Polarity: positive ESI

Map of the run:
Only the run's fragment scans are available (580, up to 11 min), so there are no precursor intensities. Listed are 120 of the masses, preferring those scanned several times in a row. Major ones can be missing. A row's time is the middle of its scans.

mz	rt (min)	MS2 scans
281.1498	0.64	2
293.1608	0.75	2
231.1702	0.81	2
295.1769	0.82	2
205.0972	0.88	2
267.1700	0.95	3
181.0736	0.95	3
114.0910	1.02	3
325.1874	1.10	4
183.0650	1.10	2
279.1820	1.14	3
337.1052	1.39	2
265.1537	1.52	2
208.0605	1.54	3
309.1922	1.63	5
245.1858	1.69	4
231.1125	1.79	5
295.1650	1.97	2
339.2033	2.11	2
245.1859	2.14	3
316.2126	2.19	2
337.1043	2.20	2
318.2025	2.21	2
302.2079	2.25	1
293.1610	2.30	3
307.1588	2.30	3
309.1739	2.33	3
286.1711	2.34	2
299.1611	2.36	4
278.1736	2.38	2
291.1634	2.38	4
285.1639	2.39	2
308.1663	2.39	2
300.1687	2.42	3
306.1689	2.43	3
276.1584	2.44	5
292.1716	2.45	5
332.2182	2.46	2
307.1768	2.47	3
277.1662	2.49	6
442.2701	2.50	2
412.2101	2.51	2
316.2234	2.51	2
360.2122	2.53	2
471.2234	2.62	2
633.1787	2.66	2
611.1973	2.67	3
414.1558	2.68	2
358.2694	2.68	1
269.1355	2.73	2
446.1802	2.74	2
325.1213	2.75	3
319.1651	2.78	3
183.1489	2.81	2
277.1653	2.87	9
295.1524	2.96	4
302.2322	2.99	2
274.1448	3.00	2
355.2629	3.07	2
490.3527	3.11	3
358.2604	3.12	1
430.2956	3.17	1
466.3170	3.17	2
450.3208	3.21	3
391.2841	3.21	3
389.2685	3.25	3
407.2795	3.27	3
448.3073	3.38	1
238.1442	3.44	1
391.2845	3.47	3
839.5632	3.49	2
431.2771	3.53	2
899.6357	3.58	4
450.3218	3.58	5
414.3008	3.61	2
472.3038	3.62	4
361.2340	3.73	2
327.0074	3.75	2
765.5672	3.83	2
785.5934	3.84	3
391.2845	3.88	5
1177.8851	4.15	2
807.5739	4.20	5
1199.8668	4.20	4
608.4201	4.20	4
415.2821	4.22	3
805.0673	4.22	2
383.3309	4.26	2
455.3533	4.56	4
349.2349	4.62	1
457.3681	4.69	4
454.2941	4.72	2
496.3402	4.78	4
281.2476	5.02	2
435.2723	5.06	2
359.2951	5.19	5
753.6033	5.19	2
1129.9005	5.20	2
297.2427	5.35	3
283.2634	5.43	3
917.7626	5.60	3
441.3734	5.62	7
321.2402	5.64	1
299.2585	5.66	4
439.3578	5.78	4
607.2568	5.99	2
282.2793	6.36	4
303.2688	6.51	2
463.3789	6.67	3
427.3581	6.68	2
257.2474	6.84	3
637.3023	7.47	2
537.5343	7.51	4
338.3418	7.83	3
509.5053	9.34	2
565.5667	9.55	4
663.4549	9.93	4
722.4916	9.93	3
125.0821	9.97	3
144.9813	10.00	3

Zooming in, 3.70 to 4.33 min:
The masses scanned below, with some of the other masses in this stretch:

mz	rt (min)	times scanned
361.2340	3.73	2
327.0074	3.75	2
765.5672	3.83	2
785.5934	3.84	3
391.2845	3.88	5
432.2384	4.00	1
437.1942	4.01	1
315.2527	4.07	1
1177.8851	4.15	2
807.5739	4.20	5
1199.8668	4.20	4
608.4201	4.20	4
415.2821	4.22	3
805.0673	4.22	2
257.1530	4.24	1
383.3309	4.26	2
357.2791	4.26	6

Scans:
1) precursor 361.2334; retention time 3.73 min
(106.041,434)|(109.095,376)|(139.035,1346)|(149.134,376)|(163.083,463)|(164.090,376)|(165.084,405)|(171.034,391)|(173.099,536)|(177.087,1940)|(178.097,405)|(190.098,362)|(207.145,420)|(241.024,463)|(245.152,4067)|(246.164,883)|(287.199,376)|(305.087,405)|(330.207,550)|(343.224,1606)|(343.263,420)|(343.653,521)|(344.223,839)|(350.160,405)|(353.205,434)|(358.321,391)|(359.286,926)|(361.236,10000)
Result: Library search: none. Formula candidates: C17H33N2O6+, score 0.69. Top candidate: [M+H]+ of C17H32N2O6. If C17H33N2O6+: fragments: 343.224 C17H31N2O5+, 245.152 C16H21O2+, 177.087 C6H13N2O4+, 139.035 C2H7N2O5+.

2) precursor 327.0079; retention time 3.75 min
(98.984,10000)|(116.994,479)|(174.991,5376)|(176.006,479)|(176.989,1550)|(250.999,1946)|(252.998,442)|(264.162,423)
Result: Ion formula probably C9H19Cl3O4P+. The call may need more than this one scan.

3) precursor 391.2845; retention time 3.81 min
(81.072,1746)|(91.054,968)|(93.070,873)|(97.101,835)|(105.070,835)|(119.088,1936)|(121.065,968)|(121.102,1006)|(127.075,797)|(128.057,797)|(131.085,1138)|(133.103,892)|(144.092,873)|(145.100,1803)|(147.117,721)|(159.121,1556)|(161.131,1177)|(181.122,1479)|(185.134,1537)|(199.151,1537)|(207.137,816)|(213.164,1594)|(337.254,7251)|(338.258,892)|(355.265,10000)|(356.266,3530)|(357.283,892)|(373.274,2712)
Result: The ion is C24H39O4+. Possibly formed in the source.

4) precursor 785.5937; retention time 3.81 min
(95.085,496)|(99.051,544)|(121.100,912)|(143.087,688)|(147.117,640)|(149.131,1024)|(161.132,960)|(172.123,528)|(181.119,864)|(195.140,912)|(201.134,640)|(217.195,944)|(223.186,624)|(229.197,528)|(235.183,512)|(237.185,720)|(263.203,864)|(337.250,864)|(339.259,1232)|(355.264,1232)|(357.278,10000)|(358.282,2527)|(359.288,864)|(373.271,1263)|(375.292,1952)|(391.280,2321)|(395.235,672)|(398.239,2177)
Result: The ion is C48H81O8+.
Peak assignments: 395.235 = C29H31O+; 373.271 = C24H37O3+; 357.278 = C24H37O2+; 355.264 = C24H35O2+; 237.185 = C15H25O2+; 217.195 = C16H25+; 161.132 = C12H17+; 147.117 = C11H15+; 121.100 = C9H13+; 95.085 = C7H11+

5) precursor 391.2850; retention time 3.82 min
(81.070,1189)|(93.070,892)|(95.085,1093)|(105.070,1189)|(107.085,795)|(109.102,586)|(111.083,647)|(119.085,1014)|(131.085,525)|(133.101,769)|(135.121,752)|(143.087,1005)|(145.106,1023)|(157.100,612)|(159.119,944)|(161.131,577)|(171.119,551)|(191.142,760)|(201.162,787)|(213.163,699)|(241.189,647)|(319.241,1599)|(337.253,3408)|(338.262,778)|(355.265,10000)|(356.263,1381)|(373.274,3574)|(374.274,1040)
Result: The ion is C24H39O4+. Likely class: Steroids and steroid derivatives.
Peak assignments: 373.274 = C24H37O3+ loss of H2O; 355.265 = C24H35O2+ loss of 2 H2O; 337.253 = C24H33O+ loss of 3 H2O; 319.241 = C24H31+; 213.163 = C16H21+; 201.162 = C15H21+; 191.142 = C13H19O+; 157.100 = C12H13+; 133.101 = C10H13+; 131.085 = C10H11+; 119.085 = C9H11+; 109.102 = C8H13+; 107.085 = C8H11+; 105.070 = C8H9+; 95.085 = C7H11+; 93.070 = C7H9+; 81.070 = C6H9+

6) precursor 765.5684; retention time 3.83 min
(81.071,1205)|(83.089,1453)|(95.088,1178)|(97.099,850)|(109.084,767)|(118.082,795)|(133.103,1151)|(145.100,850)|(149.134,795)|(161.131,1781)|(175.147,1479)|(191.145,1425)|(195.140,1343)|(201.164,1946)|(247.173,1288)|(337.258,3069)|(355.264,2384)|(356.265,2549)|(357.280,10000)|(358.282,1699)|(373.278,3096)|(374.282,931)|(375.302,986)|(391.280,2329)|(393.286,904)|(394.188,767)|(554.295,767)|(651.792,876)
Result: Ion formula probably C48H77O7+.

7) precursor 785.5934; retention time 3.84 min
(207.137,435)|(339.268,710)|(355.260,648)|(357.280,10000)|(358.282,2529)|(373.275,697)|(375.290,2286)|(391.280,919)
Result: The ion is C48H81O8+. Likely class: Steroids and steroid derivatives.
Candidates for C24H40O4 [2M+H]+, with the chance of each: Deoxycholic acid, CC(CCC(=O)O)C1CCC2C3CCC4CC(O)CCC4(C)C3CC(O)C12C (0.20); Isodeoxycholic acid, CC(CCC(=O)O)C1CCC2C3C(O)CC4CCCCC4(C)C3CC(O)C12C (0.08); CC(CCC(=O)O)C1CCC2C3CCC4CC(O)CCC4(C)C3C(O)CC12C (0.07); 1beta,3alpha-Dihydroxy-5beta-cholan-24-oic Acid, CC(CCC(=O)O)C1CCC2C3CCC4CC(O)CC(O)C4(C)C3CCC12C (0.06); ChenoDeoxyCholic acid, CC(CCC(=O)O)C1CCC2C3C(O)CC4CC(O)CCC4(C)C3CCC12C (0.05); not listed (0.54)
Peak assignments: 375.290 = C24H39O3+; 373.275 = C24H37O3+; 357.280 = C24H37O2+; 355.260 = C24H35O2+; 339.268 = C24H35O+; 207.137 = C13H19O2+

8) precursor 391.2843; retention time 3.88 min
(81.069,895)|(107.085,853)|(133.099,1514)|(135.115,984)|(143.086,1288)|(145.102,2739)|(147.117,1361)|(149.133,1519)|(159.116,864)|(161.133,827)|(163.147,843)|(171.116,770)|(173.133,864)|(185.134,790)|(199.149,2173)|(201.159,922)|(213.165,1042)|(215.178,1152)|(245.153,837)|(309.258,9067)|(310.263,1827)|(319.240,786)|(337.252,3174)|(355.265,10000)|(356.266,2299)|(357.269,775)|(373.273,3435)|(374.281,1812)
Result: [M+H]+ of 12-Ketolithocholic acid (C24H38O4); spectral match. CC(CCC(=O)O)C1CCC2C3CCC4CC(O)CCC4(C)C3CC(=O)C12C. Compound class: Lipids and lipid-like molecules > Steroids and steroid derivatives.
Peak assignments: 373.273 = C24H37O3+ loss of H2O; 355.265 = C24H35O2+ loss of 2 H2O; 337.252 = C24H33O+ loss of 3 H2O; 319.240 = C24H31+; 309.258 = C23H33+; 245.153 = C16H21O2+; 215.178 = C16H23+; 213.165 = C16H21+; 199.149 = C15H19+; 173.133 = C13H17+; 171.116 = C13H15+; 163.147 = C12H19+; 161.133 = C12H17+; 159.116 = C12H15+; 149.133 = C11H17+; 147.117 = C11H15+; 145.102 = C11H13+; 107.085 = C8H11+; 81.069 = C6H9+

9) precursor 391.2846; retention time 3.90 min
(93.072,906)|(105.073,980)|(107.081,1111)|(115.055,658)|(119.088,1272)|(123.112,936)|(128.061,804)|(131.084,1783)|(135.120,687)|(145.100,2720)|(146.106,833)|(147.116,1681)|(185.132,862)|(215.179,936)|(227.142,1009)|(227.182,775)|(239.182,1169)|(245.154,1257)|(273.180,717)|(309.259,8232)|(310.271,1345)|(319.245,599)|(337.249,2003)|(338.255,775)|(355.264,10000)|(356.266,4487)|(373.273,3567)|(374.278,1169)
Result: [M+H]+ of C24H38O4; best candidate, uncertain: 12-Ketolithocholic acid, CC(CCC(=O)O)C1CCC2C3CCC4CC(O)CCC4(C)C3CC(=O)C12C. Likely class: Steroids and steroid derivatives.
Candidates for C24H38O4 [M+H]+, with the chance of each: 12-Ketolithocholic acid, CC(CCC(=O)O)C1CCC2C3CCC4CC(O)CCC4(C)C3CC(=O)C12C (0.57); CC(CCC(=O)O)C1CCC2C3CCC4CCCCC4(C)C3C(=O)C(O)C12C (0.07); 3beta-Hydroxy-11-oxo-5beta-cholan-24-oic Acid, CC(CCC(=O)O)C1CCC2C3CCC4CC(O)CCC4(C)C3C(=O)CC12C (0.04); 3a,7k-chenodeoxy-cholic-acid, CC(CCC(=O)O)C1CCC2C3C(=O)CC4CC(O)CCC4(C)C3CCC12C (0.04); 7beta-Hydroxy-12-oxo-5beta-cholan-24-oic Acid, CC(CCC(=O)O)C1CCC2C3C(O)CC4CCCCC4(C)C3CC(=O)C12C (0.04); not listed (0.24)
Peak assignments: 373.273 = C24H37O3+ loss of H2O; 355.264 = C24H35O2+ loss of 2 H2O; 309.259 = C23H33+; 245.154 = C16H21O2+; 215.179 = C16H23+; 185.132 = C14H17+; 147.116 = C11H15+; 145.100 = C11H13+; 131.084 = C10H11+

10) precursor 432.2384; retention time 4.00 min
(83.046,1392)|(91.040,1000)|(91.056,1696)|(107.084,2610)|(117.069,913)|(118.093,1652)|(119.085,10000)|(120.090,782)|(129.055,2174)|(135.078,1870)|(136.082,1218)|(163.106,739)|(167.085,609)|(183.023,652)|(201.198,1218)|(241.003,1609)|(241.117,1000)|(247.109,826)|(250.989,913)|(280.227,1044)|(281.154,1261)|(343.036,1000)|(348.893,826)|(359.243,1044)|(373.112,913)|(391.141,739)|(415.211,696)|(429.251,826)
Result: Ion formula probably C24H34NO6+.
Peak assignments: 415.211 = C24H31O6+ loss of NH3; 359.243 = C22H33NO3+•; 281.154 = C19H21O2+; 280.227 = C17H30NO2+; 167.085 = C13H11+; 129.055 = C6H9O3+; 119.085 = C9H11+; 117.069 = C9H9+; 91.040 = C6H5N+•

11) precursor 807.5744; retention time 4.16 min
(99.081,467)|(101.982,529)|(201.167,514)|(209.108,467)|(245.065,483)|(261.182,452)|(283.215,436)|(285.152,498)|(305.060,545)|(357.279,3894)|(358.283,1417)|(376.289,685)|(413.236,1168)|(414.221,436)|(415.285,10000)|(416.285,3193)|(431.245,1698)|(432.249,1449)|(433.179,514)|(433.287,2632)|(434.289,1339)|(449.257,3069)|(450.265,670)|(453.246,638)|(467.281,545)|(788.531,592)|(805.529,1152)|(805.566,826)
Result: The ion is C48H80NaO8+. Likely class: Steroids and steroid derivatives.
Peak assignments: 467.281 = C29H39O5+; 431.245 = C25H35O6+; 415.285 = C26H39O4+; 357.279 = C24H37O2+; 285.152 = C11H25O8+; 261.182 = C15H26NaO2+; 245.065 = C10H13O7+; 99.081 = C6H11O+

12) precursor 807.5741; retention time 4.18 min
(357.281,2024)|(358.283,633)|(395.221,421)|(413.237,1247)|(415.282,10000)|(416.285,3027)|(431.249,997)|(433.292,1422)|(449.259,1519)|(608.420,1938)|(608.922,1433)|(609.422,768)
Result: The ion is C48H80NaO8+. Likely class: Steroids and steroid derivatives.
Peak assignments: 357.281 = C24H37O2+

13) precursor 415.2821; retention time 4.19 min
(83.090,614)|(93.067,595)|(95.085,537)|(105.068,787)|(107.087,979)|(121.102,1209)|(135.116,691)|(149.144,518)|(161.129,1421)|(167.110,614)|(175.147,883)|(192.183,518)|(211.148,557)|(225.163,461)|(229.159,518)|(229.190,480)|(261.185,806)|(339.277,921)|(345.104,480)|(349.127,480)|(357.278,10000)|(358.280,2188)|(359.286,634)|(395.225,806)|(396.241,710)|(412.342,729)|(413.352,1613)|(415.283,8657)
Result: [M+Na]+ of C24H40O4; a weak lead is ChenoDeoxyCholic acid, CC(CCC(=O)O)C1CCC2C3C(O)CC4CC(O)CCC4(C)C3CCC12C or something close to it. Likely class: Steroids and steroid derivatives.
Candidates for C24H40O4 [M+Na]+, with the chance of each: ChenoDeoxyCholic acid, CC(CCC(=O)O)C1CCC2C3C(O)CC4CC(O)CCC4(C)C3CCC12C (0.07); Deoxycholic acid, CC(CCC(=O)O)C1CCC2C3CCC4CC(O)CCC4(C)C3CC(O)C12C (0.05); not listed (0.88)
Peak assignments: 415.283 = C24H40NaO4+ precursor; 261.185 = C17H25O2+; 229.159 = C16H21O+; 225.163 = C17H21+; 211.148 = C16H19+; 175.147 = C13H19+; 135.116 = C10H15+; 95.085 = C7H11+

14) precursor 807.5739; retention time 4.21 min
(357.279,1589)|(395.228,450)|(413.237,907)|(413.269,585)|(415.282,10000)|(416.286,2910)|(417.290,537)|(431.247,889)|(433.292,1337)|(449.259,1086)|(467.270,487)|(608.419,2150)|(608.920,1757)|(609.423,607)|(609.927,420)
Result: Appears at about the same time as scan 13, and together they fit one molecule, C24H40O4, as [M+Na]+ there and [2M+Na]+ here. The ion is then C48H80NaO8+.
Peak assignments: 413.269 = C26H37O4+; 357.279 = C24H37O2+

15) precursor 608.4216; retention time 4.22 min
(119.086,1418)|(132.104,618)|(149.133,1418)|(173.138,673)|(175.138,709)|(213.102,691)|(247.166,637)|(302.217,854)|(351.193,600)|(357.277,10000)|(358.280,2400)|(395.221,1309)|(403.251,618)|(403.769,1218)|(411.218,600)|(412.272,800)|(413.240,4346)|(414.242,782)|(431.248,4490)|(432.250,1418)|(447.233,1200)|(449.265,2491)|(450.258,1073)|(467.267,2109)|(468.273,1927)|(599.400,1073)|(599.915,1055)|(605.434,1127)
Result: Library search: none. Formula: undetermined. Fragments with one fitting formula: 149.133 C11H17+, 119.086 C9H11+.

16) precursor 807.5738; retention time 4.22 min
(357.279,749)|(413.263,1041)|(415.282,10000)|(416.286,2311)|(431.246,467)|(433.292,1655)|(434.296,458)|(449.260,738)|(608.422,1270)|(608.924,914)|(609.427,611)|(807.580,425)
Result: Comes out with scan 13, and together they fit one molecule, C24H40O4, as [M+Na]+ there and [2M+Na]+ here. The ion is then C48H80NaO8+.
Peak assignments: 807.580 = C48H80NaO8+ precursor; 413.263 = C24H38NaO4+; 357.279 = C24H37O2+

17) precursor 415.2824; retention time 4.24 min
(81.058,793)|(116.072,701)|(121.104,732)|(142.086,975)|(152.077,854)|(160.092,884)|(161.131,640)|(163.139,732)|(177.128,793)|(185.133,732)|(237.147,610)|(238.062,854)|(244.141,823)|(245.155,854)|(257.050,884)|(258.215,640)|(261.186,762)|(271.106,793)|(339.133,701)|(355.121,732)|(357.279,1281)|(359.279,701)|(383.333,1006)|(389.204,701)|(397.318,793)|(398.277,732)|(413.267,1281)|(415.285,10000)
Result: [M+Na]+ of C24H40O4; a weak lead is Deoxycholic acid, CC(CCC(=O)O)C1CCC2C3CCC4CC(O)CCC4(C)C3CC(O)C12C or something close to it.

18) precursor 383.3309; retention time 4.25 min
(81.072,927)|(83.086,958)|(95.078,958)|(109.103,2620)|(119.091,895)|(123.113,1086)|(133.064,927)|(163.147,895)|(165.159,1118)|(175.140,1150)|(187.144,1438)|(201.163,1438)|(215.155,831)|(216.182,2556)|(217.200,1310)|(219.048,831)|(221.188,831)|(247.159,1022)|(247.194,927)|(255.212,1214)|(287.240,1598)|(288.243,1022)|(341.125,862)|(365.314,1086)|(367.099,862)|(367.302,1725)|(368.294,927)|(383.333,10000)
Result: Ion formula probably C27H43O+.

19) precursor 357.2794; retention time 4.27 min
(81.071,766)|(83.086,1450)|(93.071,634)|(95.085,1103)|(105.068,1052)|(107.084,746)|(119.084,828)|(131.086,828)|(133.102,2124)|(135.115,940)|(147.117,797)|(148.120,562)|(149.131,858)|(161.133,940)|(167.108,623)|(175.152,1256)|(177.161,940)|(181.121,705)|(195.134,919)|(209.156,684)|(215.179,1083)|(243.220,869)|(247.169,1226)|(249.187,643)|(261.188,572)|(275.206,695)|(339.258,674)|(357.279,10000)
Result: The ion is C24H37O2+.

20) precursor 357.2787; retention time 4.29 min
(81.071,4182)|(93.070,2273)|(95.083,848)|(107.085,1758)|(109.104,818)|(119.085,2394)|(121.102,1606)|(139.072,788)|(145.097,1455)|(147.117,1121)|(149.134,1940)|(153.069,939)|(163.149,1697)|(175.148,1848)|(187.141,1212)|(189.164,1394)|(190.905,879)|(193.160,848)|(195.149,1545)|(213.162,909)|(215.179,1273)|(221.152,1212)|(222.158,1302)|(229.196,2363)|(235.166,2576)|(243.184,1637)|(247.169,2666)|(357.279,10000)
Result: The ion is C24H37O2+.

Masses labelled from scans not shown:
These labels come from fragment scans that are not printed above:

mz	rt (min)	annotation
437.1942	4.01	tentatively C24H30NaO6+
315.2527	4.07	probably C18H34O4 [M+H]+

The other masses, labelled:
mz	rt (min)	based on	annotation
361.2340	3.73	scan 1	no label
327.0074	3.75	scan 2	tentatively C9H19Cl3O4P+
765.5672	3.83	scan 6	tentatively C48H77O7+
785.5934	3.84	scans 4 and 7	C48H81O8+
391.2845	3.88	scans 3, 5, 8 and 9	putatively 12-Ketolithocholic acid, C24H38O4 [M+H]+
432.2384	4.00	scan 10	tentatively C24H34NO6+
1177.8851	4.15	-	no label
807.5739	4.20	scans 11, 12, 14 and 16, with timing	probably [2M+Na]+ of the molecule that gives 415.2821 (tentatively ChenoDeoxyCholic acid or an isomer)
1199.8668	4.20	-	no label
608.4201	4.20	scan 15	no label
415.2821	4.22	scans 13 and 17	tentatively ChenoDeoxyCholic acid or an isomer, C24H40O4 [M+Na]+
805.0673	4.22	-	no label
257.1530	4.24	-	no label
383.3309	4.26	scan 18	tentatively C27H43O+
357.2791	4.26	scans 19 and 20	probably C24H37O2+

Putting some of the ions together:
- At 4.22 min, 2 masses probably come from one molecule, tentatively ChenoDeoxyCholic acid or an isomer (C24H40O4): 415.2821 [M+Na]+ and 807.5739 [2M+Na]+.